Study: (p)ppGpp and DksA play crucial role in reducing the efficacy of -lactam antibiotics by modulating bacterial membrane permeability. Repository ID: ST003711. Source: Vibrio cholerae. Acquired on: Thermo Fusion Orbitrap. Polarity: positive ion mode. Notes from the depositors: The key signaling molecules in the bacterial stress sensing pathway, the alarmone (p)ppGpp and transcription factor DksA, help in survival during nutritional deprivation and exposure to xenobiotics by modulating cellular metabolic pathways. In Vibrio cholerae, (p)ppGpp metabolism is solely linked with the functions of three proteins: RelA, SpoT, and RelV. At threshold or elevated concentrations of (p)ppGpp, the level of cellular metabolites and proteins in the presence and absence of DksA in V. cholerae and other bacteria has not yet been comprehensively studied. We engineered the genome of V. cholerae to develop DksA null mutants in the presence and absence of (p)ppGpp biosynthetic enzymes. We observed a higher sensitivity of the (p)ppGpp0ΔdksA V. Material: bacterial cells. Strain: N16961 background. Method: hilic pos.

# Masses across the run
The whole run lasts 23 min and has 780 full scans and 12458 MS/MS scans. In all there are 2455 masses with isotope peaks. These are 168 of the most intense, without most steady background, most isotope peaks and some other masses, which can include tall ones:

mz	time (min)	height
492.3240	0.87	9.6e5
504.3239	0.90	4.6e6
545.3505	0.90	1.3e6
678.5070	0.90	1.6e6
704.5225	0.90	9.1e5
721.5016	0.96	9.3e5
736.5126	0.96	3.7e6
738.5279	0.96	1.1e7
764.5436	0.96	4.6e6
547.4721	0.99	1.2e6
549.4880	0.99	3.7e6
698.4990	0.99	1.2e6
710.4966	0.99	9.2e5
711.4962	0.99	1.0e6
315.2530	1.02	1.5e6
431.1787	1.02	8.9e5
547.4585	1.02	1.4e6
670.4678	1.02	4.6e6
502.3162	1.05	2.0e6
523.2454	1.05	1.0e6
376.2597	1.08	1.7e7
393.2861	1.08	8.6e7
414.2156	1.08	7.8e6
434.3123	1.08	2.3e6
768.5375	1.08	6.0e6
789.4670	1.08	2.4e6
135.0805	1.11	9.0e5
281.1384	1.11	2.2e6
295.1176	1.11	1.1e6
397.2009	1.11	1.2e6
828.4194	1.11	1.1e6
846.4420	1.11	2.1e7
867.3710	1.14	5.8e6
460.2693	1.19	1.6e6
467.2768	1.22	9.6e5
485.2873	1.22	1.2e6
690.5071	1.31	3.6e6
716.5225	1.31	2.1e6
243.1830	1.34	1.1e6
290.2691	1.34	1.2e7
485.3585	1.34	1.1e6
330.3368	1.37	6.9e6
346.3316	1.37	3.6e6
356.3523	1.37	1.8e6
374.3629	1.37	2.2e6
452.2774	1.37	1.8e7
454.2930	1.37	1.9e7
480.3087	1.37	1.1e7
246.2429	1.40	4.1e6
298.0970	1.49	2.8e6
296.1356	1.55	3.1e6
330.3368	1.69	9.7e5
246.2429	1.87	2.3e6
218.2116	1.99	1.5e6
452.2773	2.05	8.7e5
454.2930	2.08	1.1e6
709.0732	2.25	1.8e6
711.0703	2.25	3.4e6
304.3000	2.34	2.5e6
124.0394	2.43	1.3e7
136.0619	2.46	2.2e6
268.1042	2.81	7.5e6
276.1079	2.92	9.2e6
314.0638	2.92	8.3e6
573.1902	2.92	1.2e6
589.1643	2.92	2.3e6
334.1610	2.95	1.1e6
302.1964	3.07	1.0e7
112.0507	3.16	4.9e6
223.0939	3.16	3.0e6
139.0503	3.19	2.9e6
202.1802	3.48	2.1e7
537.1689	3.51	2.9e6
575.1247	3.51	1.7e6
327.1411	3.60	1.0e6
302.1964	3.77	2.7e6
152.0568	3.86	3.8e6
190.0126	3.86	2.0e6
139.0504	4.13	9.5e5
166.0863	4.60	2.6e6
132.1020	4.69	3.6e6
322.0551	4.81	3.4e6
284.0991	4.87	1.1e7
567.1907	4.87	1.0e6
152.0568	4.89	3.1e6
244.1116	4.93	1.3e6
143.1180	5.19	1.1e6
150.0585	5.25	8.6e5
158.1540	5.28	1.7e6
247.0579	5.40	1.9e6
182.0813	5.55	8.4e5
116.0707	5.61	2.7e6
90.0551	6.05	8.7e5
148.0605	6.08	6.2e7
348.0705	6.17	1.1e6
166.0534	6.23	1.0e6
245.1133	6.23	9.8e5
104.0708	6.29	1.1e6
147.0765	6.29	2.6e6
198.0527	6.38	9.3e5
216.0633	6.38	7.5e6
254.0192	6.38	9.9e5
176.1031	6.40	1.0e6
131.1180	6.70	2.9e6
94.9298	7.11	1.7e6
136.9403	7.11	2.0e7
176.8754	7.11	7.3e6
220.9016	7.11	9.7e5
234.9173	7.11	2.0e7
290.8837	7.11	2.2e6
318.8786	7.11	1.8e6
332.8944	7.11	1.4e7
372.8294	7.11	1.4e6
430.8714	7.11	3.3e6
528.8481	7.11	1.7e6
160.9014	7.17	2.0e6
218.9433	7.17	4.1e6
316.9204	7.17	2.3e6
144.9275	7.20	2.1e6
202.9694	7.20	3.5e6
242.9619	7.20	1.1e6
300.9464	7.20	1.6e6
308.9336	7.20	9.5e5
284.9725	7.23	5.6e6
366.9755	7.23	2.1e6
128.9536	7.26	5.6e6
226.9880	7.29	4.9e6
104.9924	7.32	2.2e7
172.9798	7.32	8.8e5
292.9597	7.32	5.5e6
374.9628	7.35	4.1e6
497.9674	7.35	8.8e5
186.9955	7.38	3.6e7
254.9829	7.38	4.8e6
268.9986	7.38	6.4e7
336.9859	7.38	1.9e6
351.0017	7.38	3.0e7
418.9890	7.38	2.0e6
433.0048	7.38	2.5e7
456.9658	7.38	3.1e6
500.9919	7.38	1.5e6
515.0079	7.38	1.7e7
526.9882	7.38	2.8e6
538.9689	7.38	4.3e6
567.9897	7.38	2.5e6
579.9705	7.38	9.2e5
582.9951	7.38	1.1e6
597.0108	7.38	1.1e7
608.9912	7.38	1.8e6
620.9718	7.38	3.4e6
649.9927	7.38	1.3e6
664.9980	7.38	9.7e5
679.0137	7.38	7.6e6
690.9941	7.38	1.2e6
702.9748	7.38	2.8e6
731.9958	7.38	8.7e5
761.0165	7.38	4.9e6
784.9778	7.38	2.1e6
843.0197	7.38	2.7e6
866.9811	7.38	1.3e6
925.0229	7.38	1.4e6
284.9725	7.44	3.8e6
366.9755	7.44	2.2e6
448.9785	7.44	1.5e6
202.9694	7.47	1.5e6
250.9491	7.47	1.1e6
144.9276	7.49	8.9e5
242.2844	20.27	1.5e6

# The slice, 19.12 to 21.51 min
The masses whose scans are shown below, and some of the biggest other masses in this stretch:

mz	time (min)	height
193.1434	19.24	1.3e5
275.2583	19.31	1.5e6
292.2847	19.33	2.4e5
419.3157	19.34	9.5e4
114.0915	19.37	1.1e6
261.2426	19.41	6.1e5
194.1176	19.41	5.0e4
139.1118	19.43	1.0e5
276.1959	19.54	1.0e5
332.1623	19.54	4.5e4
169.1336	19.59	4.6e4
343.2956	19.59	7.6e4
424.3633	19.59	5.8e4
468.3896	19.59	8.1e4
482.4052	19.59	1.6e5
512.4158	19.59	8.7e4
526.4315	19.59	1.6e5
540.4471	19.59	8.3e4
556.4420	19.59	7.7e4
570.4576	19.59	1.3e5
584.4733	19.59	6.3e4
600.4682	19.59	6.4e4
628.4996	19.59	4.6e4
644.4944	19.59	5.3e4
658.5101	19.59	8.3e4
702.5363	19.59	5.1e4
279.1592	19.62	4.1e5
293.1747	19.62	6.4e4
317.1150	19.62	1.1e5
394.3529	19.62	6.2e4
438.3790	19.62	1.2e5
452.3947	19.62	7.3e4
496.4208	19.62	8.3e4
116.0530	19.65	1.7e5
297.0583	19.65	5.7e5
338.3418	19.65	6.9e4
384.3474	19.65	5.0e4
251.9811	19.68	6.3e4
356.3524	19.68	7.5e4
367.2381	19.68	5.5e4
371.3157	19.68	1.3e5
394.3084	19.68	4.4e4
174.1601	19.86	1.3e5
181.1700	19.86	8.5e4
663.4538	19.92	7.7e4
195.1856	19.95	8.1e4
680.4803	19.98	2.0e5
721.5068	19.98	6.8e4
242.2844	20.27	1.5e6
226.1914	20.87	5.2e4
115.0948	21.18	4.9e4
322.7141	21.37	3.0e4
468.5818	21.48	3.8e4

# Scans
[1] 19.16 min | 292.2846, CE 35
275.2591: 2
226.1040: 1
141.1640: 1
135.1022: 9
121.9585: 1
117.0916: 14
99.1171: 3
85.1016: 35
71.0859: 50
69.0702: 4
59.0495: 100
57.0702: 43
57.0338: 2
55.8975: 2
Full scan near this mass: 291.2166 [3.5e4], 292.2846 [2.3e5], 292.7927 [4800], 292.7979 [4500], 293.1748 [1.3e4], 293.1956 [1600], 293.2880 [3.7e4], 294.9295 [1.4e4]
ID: Likely formula C16H34O3 ([M+NH4]+, ion C16H38NO3+). Confidence 0.95.
Fragment ions:
  135.1022: C6H15O3+
  117.0916: C6H13O2+
  85.1016: C6H13+
  71.0859: C5H11+
  59.0495: C3H7O+
  57.0702: C4H9+

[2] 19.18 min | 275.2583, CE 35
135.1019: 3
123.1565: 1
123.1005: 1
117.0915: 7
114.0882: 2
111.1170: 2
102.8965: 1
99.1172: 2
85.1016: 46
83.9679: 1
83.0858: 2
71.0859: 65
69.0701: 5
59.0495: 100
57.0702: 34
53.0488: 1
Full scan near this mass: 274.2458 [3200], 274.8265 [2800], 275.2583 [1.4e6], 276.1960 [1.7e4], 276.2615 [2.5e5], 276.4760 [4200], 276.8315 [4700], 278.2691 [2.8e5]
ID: Likely formula C16H34O3 ([M+H]+, ion C16H35O3+). Confidence 0.99.
Fragment ions:
  117.0915: C6H13O2+
  85.1016: C6H13+
  71.0859: C5H11+
  69.0701: C5H9+
  59.0495: C3H7O+
  57.0702: C4H9+
Candidates for C16H34O3 [M+H]+, with the chance of each:
  1-(1-decoxypropan-2-yloxy)propan-2-ol, CCCCCCCCCCOCC(C)OCC(C)O 0.11
  CC(C)CCCC(C)CCOCC(C)OCC(C)O (in silico) 0.08
  none of these 0.81

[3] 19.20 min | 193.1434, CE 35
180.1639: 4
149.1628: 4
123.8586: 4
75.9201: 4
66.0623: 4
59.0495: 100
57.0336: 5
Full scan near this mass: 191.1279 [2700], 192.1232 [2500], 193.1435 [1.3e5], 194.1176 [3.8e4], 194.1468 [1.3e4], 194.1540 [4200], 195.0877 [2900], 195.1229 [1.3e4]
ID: The ion is C9H21O4+. Confidence 0.94.
Fragment ions:
  59.0495: C3H7O+
  57.0336: C3H5O+
Candidates for C9H20O4 [M+H]+, with the chance of each:
  2-[2-(2-hydroxypropoxy)propoxy]propan-1-ol, CC(O)COC(C)COC(C)CO 0.26
  3-[3-(3-hydroxypropoxy)propoxy]propan-1-ol, OCCCOCCCOCCCO 0.12
  CC(CO)OCCCOCCCO (in silico) 0.04
  none of these 0.58

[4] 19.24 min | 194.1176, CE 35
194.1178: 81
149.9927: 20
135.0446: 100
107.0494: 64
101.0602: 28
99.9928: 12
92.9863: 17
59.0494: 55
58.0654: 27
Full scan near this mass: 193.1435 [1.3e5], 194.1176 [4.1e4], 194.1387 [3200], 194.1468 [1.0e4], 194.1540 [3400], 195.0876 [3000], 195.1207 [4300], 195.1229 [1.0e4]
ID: The ion is C11H16NO2+. Confidence 1.00.
Fragment ions:
  194.1178: C11H16NO2+ precursor
  135.0446: C8H7O2+ loss of C3H9N
  107.0494: C7H7O+ loss of C4H9NO
  101.0602: C5H9O2+ loss of C6H7N
  59.0494: C3H7O+
  58.0654: C3H8N+
Candidates for C11H16NO2 [M]+, with the chance of each:
  (4-carboxyphenyl)methyl-trimethylazanium, C[N+](C)(C)Cc1ccc(C(=O)O)cc1 0.33
  none of these 0.67

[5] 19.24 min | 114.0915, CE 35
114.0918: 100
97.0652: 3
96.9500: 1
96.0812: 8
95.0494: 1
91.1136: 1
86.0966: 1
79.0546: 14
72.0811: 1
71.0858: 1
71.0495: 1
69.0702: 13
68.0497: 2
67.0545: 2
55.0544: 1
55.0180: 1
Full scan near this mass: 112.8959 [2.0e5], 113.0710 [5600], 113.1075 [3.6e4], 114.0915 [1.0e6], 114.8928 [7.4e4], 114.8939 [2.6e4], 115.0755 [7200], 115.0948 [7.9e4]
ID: The ion is C6H12NO+. Confidence 1.00.
Fragment ions:
  114.0918: C6H12NO+ precursor
  97.0652: C6H9O+ loss of NH3
  96.0812: C6H10N+ loss of H2O
  86.0966: C5H12N+ loss of CO
  79.0546: C6H7+ loss of H2O + NH3
  72.0811: C4H10N+ loss of C2H2O
  71.0858: C5H11+ loss of HNCO
  71.0495: C4H7O+ loss of C2H5N
  69.0702: C5H9+ loss of CH3NO
  68.0497: C4H6N+ loss of C2H6O
  67.0545: C5H7+ loss of CH5NO
  55.0544: C4H7+ loss of C2H5NO
  55.0180: C3H3O+ loss of C3H9N

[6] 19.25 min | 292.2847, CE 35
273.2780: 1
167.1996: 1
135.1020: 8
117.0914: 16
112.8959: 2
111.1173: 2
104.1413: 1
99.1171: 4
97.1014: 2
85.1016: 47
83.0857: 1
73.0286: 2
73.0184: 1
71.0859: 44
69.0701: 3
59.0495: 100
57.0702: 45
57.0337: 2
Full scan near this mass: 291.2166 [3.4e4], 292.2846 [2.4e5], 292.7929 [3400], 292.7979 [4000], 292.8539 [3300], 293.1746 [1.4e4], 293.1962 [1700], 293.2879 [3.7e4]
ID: Likely formula C16H34O3 ([M+NH4]+, ion C16H38NO3+). Confidence 0.95.
Fragment ions:
  135.1020: C6H15O3+
  117.0914: C6H13O2+
  85.1016: C6H13+
  71.0859: C5H11+
  59.0495: C3H7O+
  57.0702: C4H9+

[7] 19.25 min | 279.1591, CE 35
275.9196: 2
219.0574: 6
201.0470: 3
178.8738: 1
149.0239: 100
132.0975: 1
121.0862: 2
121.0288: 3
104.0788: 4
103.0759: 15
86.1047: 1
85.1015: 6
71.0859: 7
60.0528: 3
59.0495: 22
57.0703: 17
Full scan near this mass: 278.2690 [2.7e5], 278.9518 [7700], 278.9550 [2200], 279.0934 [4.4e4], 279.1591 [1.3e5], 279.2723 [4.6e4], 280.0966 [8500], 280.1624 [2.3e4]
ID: Formula only (level 4): C16H22O4, [M+H]+.
Fragment ions:
  149.0239: C8H5O3+
  103.0759: C5H11O2+
  85.1015: C6H13+
  71.0859: C5H11+
  59.0495: C3H7O+
  57.0703: C4H9+

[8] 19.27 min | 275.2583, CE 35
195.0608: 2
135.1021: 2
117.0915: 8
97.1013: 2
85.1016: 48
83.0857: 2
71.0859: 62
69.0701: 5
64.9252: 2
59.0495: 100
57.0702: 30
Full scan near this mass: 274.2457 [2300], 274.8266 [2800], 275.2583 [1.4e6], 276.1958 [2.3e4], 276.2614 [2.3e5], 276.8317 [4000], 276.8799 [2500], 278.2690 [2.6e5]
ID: Likely formula C16H34O3 ([M+H]+, ion C16H35O3+). Confidence 0.99.
Fragment ions:
  117.0915: C6H13O2+
  85.1016: C6H13+
  71.0859: C5H11+
  69.0701: C5H9+
  59.0495: C3H7O+
  57.0702: C4H9+
Candidates for C16H34O3 [M+H]+, with the chance of each:
  1-(1-decoxypropan-2-yloxy)propan-2-ol, CCCCCCCCCCOCC(C)OCC(C)O 0.11
  CC(C)CCCC(C)CCOCC(C)OCC(C)O (in silico) 0.08
  none of these 0.81

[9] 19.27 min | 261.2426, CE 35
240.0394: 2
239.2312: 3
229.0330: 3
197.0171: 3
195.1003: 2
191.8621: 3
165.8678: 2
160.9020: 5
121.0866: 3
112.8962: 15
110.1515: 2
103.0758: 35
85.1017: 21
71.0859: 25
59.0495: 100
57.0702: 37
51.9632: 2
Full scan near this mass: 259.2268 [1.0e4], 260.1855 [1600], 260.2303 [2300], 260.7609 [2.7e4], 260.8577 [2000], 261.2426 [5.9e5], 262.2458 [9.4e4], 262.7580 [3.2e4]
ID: Likely formula C15H32O3 ([M+H]+, ion C15H33O3+). Confidence 0.97.
Fragment ions:
  103.0758: C5H11O2+
  85.1017: C6H13+
  71.0859: C5H11+
  59.0495: C3H7O+
  57.0702: C4H9+
Candidates for C15H32O3 [M+H]+, with the chance of each:
  1-[2-(2-methoxyethoxy)ethoxy]decane, CCCCCCCCCCOCCOCCOC 0.45
  none of these 0.55

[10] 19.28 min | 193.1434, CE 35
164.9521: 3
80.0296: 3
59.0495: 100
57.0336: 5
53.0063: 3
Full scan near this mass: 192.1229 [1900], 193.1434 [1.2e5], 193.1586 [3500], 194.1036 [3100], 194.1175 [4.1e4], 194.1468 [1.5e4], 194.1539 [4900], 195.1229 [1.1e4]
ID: The ion is C9H21O4+. Confidence 0.98.
Fragment ions:
  59.0495: C3H7O+
  57.0336: C3H5O+

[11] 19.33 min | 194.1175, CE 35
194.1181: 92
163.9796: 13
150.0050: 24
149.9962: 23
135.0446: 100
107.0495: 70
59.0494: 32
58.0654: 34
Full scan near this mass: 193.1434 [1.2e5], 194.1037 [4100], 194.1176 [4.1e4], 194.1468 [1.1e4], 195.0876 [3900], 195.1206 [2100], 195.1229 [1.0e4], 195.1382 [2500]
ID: The ion is C11H16NO2+. Confidence 1.00.
Fragment ions:
  194.1181: C11H16NO2+ precursor
  135.0446: C8H7O2+ loss of C3H9N
  107.0495: C7H7O+ loss of C4H9NO
  59.0494: C3H7O+
  58.0654: C3H8N+
Candidates for C11H16NO2 [M]+, with the chance of each:
  (4-carboxyphenyl)methyl-trimethylazanium, C[N+](C)(C)Cc1ccc(C(=O)O)cc1 0.33
  none of these 0.67

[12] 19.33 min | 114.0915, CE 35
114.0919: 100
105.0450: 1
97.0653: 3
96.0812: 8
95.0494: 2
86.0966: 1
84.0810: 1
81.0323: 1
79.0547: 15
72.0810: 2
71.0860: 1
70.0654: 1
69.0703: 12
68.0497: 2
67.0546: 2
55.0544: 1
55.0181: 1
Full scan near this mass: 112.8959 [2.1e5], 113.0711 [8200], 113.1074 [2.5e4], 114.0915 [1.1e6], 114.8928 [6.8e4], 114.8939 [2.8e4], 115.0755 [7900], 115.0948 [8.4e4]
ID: The ion is C6H12NO+. Confidence 1.00.
Fragment ions:
  114.0919: C6H12NO+ precursor
  97.0653: C6H9O+ loss of NH3
  96.0812: C6H10N+ loss of H2O
  86.0966: C5H12N+ loss of CO
  79.0547: C6H7+ loss of H2O + NH3
  72.0810: C4H10N+ loss of C2H2O
  70.0654: C4H8N+ loss of C2H4O
  69.0703: C5H9+ loss of CH3NO
  68.0497: C4H6N+ loss of C2H6O
  67.0546: C5H7+ loss of CH5NO
  55.0544: C4H7+ loss of C2H5NO

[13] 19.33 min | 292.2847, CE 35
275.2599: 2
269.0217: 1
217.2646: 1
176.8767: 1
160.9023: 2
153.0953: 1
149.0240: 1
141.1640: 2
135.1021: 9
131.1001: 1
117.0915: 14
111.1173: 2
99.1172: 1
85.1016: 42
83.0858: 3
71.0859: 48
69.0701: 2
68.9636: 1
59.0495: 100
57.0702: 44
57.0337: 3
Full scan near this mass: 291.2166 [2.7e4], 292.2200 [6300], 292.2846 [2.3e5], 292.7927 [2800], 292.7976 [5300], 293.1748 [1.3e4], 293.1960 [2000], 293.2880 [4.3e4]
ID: Likely formula C16H34O3 ([M+NH4]+, ion C16H38NO3+). Confidence 0.95.
Fragment ions:
  135.1021: C6H15O3+
  117.0915: C6H13O2+
  85.1016: C6H13+
  71.0859: C5H11+
  59.0495: C3H7O+
  57.0702: C4H9+

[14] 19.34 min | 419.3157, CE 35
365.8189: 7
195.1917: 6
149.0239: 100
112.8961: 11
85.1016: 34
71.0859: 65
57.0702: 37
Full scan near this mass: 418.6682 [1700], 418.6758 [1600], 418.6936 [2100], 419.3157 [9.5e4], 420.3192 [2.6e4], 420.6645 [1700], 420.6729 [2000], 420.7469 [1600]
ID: Formula only (level 4): ion C26H43O4+; adduct uncertain.
Fragment ions:
  149.0239: C8H5O3+
  85.1016: C6H13+
  71.0859: C5H11+
  57.0702: C4H9+

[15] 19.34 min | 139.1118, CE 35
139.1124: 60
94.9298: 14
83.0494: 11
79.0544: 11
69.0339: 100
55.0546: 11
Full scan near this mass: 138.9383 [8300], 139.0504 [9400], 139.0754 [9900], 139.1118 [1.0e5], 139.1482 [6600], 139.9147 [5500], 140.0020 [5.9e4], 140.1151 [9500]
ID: The ion is C9H15O+. Confidence 1.00.
Fragment ions:
  139.1124: C9H15O+ precursor
  83.0494: C5H7O+ loss of C4H8
  79.0544: C6H7+ loss of C3H8O
  69.0339: C4H5O+ loss of C5H10
  55.0546: C4H7+ loss of C5H8O

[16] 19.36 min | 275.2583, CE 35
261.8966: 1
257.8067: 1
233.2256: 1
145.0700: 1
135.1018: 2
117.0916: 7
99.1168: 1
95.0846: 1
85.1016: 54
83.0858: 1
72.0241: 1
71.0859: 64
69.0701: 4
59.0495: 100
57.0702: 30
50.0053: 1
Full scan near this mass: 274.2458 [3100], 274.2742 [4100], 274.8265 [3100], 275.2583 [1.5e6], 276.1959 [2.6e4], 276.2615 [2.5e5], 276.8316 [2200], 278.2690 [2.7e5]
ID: Likely formula C16H34O3 ([M+H]+, ion C16H35O3+). Confidence 0.99.
Fragment ions:
  117.0916: C6H13O2+
  85.1016: C6H13+
  71.0859: C5H11+
  69.0701: C5H9+
  59.0495: C3H7O+
  57.0702: C4H9+
Candidates for C16H34O3 [M+H]+, with the chance of each:
  1-(1-decoxypropan-2-yloxy)propan-2-ol, CCCCCCCCCCOCC(C)OCC(C)O 0.11
  CC(C)CCCC(C)CCOCC(C)OCC(C)O (in silico) 0.08
  none of these 0.81

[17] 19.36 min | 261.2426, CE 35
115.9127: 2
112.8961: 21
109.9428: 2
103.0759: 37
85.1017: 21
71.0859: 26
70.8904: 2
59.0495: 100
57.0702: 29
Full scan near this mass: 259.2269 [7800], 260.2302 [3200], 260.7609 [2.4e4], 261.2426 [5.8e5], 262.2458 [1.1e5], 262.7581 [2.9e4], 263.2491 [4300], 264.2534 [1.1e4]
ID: Likely formula C15H32O3 ([M+H]+, ion C15H33O3+). Confidence 0.97.
Fragment ions:
  103.0759: C5H11O2+
  85.1017: C6H13+
  71.0859: C5H11+
  59.0495: C3H7O+
  57.0702: C4H9+
Candidates for C15H32O3 [M+H]+, with the chance of each:
  1-[2-(2-methoxyethoxy)ethoxy]decane, CCCCCCCCCCOCCOCCOC 0.45
  none of these 0.55

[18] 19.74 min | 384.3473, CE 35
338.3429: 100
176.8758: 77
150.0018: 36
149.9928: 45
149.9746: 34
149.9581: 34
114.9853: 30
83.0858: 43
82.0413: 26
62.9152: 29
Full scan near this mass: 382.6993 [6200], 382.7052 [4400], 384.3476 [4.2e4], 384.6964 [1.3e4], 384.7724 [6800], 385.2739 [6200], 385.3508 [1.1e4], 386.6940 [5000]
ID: Likely formula C23H45NO3 ([M+H]+, ion C23H46NO3+). Much of the strong signal is not assigned to this ion.

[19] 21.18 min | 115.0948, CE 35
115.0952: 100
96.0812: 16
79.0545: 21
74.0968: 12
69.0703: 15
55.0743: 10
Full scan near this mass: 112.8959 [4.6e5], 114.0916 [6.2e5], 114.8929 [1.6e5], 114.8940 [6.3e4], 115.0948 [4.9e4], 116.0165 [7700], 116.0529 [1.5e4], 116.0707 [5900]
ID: Tentatively Caprolactam, OC1=NCCCCC1 (C6H11NO, [M+H]+). What was isolated is the M+1 isotope of that ion. Confidence 0.68. The spectrum may be mixed.

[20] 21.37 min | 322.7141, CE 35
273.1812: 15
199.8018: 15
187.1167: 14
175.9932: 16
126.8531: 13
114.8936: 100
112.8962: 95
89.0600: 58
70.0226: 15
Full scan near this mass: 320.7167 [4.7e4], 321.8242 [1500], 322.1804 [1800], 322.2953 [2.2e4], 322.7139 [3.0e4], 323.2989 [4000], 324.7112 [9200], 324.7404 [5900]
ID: Likely inorganic or metal-containing ion. Confidence 0.80.

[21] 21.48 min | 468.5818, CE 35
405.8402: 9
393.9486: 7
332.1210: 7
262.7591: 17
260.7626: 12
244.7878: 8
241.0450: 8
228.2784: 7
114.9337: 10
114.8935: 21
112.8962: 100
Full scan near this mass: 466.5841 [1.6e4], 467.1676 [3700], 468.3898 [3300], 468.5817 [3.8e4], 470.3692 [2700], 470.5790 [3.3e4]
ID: Likely inorganic or metal-containing ion. Confidence 0.80.

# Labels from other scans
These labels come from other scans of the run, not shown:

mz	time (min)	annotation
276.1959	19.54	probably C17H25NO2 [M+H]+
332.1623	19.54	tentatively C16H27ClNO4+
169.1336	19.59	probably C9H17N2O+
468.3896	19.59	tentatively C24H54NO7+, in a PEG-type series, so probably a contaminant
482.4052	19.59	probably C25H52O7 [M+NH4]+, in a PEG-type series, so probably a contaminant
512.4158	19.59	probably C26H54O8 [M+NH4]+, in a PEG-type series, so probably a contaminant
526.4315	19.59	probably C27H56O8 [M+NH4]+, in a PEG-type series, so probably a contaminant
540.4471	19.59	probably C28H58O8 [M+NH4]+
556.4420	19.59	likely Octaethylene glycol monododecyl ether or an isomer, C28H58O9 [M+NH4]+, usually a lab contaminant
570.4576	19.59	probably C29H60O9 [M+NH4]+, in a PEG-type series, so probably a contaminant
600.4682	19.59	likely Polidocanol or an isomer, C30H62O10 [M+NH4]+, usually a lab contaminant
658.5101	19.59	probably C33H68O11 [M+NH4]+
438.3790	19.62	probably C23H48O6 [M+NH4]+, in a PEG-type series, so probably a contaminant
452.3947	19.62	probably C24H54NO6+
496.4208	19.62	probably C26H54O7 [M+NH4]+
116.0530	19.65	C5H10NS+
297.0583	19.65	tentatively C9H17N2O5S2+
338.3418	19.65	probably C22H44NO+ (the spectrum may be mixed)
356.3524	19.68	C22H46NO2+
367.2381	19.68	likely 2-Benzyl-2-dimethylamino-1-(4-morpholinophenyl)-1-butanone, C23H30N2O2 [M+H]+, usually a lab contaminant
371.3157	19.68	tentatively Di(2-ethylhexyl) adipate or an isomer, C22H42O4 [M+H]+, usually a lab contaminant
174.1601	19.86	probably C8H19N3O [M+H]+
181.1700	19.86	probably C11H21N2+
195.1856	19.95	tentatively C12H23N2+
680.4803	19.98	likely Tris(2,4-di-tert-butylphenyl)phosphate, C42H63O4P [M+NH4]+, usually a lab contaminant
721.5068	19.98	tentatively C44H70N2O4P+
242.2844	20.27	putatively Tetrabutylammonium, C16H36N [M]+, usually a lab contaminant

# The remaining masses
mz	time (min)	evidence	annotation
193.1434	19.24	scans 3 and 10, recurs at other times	C9H21O4+ (perhaps background, or a peak's tail)
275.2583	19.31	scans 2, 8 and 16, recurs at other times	probably C16H34O3 [M+H]+ (perhaps background, or a peak's tail)
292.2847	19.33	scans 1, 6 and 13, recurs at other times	probably C16H34O3 [M+NH4]+ (perhaps background, or a peak's tail)
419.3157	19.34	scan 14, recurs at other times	C26H43O4+ (perhaps background, or a peak's tail)
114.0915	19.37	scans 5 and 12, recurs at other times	C6H12NO+ (perhaps background, or a peak's tail)
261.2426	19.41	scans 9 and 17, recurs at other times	probably C15H32O3 [M+H]+ (perhaps background, or a peak's tail)
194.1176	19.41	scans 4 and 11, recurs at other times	C11H16NO2+ (perhaps background, or a peak's tail)
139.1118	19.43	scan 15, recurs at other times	C9H15O+ (perhaps background, or a peak's tail)
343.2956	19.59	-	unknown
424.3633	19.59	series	probably an ethoxylated polymer, one of a series 44.026 Da apart in neutral mass
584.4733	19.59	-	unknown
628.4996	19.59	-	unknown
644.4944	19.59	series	probably an ethoxylated polymer, one of a series 44.026 Da apart in neutral mass
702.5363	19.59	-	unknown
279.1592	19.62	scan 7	probably C16H22O4 [M+H]+
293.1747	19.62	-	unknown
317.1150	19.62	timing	probably [M+K]+ of the molecule that gives 279.1592 (C16H22O4)
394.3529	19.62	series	probably an ethoxylated polymer, one of a series 44.026 Da apart in neutral mass
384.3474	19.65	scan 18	probably C23H45NO3 [M+H]+ (the spectrum may be mixed)
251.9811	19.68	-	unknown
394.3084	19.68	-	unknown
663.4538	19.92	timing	probably [M+H]+ of the molecule that gives 680.4803 (likely Tris(2,4-di-tert-butylphenyl)phosphate), usually a lab contaminant
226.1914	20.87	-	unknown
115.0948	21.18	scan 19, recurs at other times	perhaps an isotope peak of C6H12NO+ (perhaps background, or a peak's tail)
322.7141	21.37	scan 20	probably an inorganic or metal-containing ion
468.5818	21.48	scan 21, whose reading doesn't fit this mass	unknown

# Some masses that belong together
- At 19.62 min, 2 masses probably come from one molecule, C16H22O4: 279.1592 [M+H]+ and 317.1150 [M+K]+.
- At 19.98 min, 2 masses probably come from one molecule, likely Tris(2,4-di-tert-butylphenyl)phosphate (C42H63O4P), usually a lab contaminant: 680.4803 [M+NH4]+ and 663.4538 [M+H]+.